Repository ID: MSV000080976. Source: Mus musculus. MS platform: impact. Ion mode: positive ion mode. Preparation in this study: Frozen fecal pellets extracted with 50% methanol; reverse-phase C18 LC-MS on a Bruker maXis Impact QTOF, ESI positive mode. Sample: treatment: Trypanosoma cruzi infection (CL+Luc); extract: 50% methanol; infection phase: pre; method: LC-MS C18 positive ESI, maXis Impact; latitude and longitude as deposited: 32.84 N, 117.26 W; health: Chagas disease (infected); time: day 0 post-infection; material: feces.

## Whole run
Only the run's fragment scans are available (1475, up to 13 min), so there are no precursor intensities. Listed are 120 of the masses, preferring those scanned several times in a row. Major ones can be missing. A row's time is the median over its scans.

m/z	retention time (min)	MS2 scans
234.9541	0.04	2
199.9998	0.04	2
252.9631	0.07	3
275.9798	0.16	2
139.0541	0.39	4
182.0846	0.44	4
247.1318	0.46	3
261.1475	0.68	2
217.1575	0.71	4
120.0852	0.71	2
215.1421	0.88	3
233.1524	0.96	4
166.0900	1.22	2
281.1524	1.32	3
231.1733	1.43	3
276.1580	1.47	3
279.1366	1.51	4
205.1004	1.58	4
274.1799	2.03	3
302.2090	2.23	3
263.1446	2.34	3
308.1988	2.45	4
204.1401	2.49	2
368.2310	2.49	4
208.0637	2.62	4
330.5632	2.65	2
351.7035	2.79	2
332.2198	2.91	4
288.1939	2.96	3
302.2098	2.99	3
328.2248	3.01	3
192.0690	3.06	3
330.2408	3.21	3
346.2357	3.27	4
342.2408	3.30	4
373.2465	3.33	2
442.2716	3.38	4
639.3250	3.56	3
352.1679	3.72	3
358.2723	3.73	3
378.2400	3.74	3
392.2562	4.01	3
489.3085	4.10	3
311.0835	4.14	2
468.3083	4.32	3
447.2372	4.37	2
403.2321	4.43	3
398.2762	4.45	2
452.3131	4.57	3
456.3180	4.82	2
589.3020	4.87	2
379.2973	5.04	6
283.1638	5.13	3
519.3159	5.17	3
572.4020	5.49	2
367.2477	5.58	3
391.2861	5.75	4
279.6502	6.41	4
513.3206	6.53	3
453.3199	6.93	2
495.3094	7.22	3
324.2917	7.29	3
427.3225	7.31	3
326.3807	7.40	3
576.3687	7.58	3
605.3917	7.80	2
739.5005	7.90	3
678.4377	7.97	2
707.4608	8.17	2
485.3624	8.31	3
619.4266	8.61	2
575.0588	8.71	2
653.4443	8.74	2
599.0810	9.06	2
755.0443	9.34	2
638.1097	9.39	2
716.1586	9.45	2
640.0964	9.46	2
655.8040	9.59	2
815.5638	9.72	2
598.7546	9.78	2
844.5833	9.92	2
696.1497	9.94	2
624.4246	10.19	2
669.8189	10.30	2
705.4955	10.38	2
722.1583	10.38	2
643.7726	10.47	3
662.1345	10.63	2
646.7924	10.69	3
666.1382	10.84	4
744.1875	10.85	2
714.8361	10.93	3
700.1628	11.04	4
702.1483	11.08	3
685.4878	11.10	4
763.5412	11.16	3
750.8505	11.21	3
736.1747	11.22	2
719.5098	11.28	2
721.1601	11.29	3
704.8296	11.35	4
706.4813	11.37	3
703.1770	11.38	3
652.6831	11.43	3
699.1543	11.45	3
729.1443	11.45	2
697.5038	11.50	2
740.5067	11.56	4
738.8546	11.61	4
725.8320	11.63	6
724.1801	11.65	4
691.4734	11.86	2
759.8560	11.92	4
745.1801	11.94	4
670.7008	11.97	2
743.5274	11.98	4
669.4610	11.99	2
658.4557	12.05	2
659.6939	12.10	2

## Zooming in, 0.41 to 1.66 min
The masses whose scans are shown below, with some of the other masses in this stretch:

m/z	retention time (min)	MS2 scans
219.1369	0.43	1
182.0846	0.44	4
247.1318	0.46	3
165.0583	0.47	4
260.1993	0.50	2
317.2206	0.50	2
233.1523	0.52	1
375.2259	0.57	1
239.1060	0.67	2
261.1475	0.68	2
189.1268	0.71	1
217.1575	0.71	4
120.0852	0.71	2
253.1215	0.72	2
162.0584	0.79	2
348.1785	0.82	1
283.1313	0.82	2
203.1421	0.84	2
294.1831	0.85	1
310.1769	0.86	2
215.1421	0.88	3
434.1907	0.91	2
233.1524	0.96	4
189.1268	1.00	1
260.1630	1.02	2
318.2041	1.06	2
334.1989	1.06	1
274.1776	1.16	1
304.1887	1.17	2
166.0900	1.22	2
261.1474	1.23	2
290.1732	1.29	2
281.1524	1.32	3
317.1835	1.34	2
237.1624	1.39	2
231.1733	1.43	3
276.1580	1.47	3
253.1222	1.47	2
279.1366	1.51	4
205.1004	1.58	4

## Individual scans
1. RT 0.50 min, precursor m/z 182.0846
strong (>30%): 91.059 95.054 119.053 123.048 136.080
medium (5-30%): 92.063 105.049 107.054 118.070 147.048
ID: Neutral losses: CH2O2 to 136.080, C2H5NO2 to 107.054. Formula candidates: C6H16NO3S+ 0.69. The first would be C6H15NO3S as [M+H]+. Under C6H16NO3S+: fragments: 147.048 C6H11O2S+, 136.080 C5H14NOS+, 123.048 C4H11O2S+, 119.053 C5H11OS+, 118.070 C5H12NS+, 107.054 C4H11OS+, 91.059 C4H11S+. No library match.

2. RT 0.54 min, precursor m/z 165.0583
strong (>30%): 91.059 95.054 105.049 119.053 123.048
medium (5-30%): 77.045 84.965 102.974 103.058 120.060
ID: Neutral losses: C2H2O to 123.048, CH2O2 to 119.053, C2H2O3 to 91.059. No confident formula. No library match.

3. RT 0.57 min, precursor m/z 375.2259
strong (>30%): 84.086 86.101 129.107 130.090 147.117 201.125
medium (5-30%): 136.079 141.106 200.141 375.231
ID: Ion formula C16H31N4O6+; adduct and structure open. A better scan would help confirm this.

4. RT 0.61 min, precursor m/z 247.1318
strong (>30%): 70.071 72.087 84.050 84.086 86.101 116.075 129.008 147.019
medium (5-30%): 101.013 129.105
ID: No confident formula. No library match.

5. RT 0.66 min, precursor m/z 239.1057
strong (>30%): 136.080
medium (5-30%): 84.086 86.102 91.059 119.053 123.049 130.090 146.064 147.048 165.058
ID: Formula candidates: C8H19N2O4S+ 0.09. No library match.

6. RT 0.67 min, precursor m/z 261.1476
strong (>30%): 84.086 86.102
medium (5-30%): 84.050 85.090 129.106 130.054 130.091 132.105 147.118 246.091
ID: Neutral losses: C5H7NO3 to 132.105, C5H8O4 to 129.106. No confident formula. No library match.

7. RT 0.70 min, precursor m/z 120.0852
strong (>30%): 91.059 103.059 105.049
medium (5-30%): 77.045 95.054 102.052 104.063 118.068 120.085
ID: Ion formula probably C5H14NS+. This spectrum alone may not be enough to confirm it.
Peak formulas, by exact mass: 120.085 C5H14NS+ (precursor) | 103.059 C5H11S+ | 91.059 C4H11S+

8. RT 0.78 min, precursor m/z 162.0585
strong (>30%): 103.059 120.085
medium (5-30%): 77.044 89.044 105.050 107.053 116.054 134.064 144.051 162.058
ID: Ion formula probably C6H12NO2S+. A better scan would help confirm this.

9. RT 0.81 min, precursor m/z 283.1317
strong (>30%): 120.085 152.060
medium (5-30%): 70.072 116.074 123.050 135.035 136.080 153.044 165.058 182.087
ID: Ion formula probably C13H19N2O5+.
Possible structures for C13H18N2O5 [M+H]+ (probability): Thr-Tyr, CC(O)C(N)C(=O)NC(Cc1ccc(O)cc1)C(=O)O 0.22 | none of these 0.78
Peak formulas, by exact mass: 165.058 C12H7N+• | 152.060 C7H8N2O2+•

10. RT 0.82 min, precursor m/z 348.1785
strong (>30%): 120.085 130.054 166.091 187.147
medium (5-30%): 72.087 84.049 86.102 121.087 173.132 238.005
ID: No confident formula. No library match.

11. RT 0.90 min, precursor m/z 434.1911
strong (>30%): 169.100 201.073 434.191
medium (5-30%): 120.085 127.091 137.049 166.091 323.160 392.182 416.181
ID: Ion C17H32N5O4S2+, likely [M+H]+ of C17H31N5O4S2; structure open. A better scan would help confirm this.
Peak formulas, by exact mass: 434.191 C17H32N5O4S2+ (precursor) | 416.181 C17H30N5O3S2+ | 392.182 C15H30N5O3S2+ | 323.160 C12H27N4O2S2+ | 169.100 C8H13N2O2+ | 166.091 C6H16NO2S+ | 137.049 C7H7NO2+• | 120.085 C5H14NS+

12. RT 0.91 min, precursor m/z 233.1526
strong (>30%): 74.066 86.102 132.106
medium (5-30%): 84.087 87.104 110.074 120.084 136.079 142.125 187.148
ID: Neutral losses: CH2O2 to 187.148. No confident formula. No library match.

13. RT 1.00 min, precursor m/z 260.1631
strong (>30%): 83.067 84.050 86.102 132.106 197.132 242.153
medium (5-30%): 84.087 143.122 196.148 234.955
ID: Ion formula probably C11H22N3O4+. A better scan would help confirm this. Some main peaks are unassigned, so the spectrum may be mixed.

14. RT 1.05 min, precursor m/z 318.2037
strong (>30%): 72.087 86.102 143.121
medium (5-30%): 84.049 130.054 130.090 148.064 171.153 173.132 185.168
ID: Ion formula probably C14H28N3O5+. A better scan would help confirm this. Some main peaks are unassigned, so the spectrum may be mixed.

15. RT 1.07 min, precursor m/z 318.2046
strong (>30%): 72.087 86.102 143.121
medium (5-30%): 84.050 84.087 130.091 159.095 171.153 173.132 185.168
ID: Ion formula probably C14H28N3O5+. A better scan would help confirm this. Some main peaks are unassigned, so the spectrum may be mixed.

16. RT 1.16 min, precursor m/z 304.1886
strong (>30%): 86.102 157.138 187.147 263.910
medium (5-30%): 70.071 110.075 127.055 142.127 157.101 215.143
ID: Ion C13H26N3O5+, likely [M+H]+ of C13H25N3O5; structure open. Some main peaks are unassigned, so the spectrum may be mixed.

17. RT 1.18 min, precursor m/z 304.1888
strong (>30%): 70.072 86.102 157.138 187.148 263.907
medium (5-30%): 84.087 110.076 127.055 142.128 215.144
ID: Ion C13H26N3O5+, likely [M+H]+ of C13H25N3O5; structure open. Some main peaks are unassigned, so the spectrum may be mixed.

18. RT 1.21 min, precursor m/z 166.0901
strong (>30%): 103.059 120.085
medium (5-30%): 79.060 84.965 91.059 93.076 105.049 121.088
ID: Neutral losses: CH2O2 to 120.085. Formula candidates: C6H16NO2S+ 0.71. The first would be C6H15NO2S as [M+H]+. Under C6H16NO2S+: fragments: 120.085 C5H14NS+, 103.059 C5H11S+, 91.059 C4H11S+. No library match.

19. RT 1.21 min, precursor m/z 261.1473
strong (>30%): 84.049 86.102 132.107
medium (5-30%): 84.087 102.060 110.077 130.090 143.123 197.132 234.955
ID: Ion formula probably C11H21N2O5+. A better scan would help confirm this. Some main peaks are unassigned, so the spectrum may be mixed.

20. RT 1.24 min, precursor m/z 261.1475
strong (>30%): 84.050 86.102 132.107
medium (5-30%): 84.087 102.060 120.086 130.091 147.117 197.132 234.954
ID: Ion formula probably C11H21N2O5+. A better scan would help confirm this. Some main peaks are unassigned, so the spectrum may be mixed.

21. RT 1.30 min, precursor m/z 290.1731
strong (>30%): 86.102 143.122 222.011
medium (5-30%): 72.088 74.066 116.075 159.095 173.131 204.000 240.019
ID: Ion formula probably C12H24N3O5+. A better scan would help confirm this. Some main peaks are unassigned, so the spectrum may be mixed.

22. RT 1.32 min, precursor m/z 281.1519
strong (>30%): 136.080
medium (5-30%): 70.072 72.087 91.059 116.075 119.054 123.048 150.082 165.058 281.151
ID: Ion formula probably C14H21N2O4+. Some main peaks are unassigned, so the spectrum may be mixed.

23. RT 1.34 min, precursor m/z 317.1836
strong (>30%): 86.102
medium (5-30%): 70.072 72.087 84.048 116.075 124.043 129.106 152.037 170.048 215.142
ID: Ion formula probably C13H25N4O5+. This spectrum alone may not be enough to confirm it. Some main peaks are unassigned, so the spectrum may be mixed.

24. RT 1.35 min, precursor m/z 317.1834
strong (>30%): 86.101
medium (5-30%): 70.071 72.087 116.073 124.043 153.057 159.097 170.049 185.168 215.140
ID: Ion formula probably C13H25N4O5+. This spectrum alone may not be enough to confirm it. Some main peaks are unassigned, so the spectrum may be mixed.

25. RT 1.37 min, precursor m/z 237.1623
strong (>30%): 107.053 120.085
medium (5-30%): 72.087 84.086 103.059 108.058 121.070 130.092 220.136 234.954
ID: Ion formula probably C13H21N2O2+. This spectrum alone may not be enough to confirm it. Some main peaks are unassigned, so the spectrum may be mixed.

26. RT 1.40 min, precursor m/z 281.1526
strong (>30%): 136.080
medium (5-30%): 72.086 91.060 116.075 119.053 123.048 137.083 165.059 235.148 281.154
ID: Ion C14H21N2O4+, likely [M+H]+ of C14H20N2O4; structure open. Some main peaks are unassigned, so the spectrum may be mixed.

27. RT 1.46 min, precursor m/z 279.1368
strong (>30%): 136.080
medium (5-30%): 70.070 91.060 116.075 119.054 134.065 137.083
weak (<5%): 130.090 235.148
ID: Ion formula probably C14H19N2O4+. A better scan would help confirm this. Some main peaks are unassigned, so the spectrum may be mixed.

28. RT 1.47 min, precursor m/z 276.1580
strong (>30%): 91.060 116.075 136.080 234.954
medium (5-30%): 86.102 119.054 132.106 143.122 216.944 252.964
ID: No confident formula. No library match.

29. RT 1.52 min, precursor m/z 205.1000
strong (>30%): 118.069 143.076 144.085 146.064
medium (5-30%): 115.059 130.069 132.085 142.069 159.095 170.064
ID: Ion C11H13N2O2+, likely [M+H]+ of C11H12N2O2; structure open. Some main peaks are unassigned, so the spectrum may be mixed.

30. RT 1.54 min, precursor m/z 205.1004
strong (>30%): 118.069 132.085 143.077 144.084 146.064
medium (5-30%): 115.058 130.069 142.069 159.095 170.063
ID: Neutral losses: H2O + NH3 to 170.063, CH2O2 to 159.095, C2H5NO2 to 130.069. No confident formula. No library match.

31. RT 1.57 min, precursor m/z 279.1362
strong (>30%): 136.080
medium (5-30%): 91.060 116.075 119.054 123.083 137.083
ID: Ion formula probably C14H19N2O4+. A better scan would help confirm this. Some main peaks are unassigned, so the spectrum may be mixed.

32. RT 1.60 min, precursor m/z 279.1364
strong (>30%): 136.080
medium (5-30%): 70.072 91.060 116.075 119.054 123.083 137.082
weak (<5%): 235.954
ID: Ion formula probably C14H19N2O4+. A better scan would help confirm this. Some main peaks are unassigned, so the spectrum may be mixed.

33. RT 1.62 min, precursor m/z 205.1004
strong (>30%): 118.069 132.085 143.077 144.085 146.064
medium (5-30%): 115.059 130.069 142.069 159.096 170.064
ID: Ion C11H13N2O2+, likely [M+H]+ of C11H12N2O2; structure open. Some main peaks are unassigned, so the spectrum may be mixed.

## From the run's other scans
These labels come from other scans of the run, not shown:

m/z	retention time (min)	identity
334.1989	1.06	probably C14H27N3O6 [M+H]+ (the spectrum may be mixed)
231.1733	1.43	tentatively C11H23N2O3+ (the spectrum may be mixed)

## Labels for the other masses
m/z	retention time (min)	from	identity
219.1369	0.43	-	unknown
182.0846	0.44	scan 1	unknown
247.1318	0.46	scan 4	unknown
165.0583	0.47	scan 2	unknown
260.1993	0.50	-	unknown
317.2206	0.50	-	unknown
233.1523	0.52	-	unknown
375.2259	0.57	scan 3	probably C16H31N4O6+
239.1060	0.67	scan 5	unknown
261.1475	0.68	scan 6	unknown
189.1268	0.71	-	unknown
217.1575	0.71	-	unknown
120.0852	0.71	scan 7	tentatively C5H14NS+
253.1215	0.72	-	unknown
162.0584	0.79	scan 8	tentatively C6H12NO2S+
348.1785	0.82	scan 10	unknown
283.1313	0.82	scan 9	tentatively C13H19N2O5+
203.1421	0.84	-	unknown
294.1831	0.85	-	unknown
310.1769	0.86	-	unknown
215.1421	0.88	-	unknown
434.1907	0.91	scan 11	probably C17H31N5O4S2 [M+H]+
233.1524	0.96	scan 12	unknown
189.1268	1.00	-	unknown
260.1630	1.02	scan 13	tentatively C11H22N3O4+ (the spectrum may be mixed)
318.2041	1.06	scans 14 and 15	tentatively C14H28N3O5+ (the spectrum may be mixed)
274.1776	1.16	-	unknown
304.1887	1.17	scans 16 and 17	probably C13H25N3O5 [M+H]+ (the spectrum may be mixed)
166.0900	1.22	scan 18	unknown
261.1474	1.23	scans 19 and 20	tentatively C11H21N2O5+ (the spectrum may be mixed)
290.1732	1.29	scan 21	tentatively C12H24N3O5+ (the spectrum may be mixed)
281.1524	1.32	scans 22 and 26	probably C14H20N2O4 [M+H]+ (the spectrum may be mixed)
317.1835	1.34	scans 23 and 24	tentatively C13H25N4O5+ (the spectrum may be mixed)
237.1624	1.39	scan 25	tentatively C13H21N2O2+ (the spectrum may be mixed)
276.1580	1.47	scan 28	unknown
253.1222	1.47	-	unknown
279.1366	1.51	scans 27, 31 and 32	tentatively C14H19N2O4+ (the spectrum may be mixed)
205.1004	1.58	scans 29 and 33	probably C11H12N2O2 [M+H]+ (the spectrum may be mixed)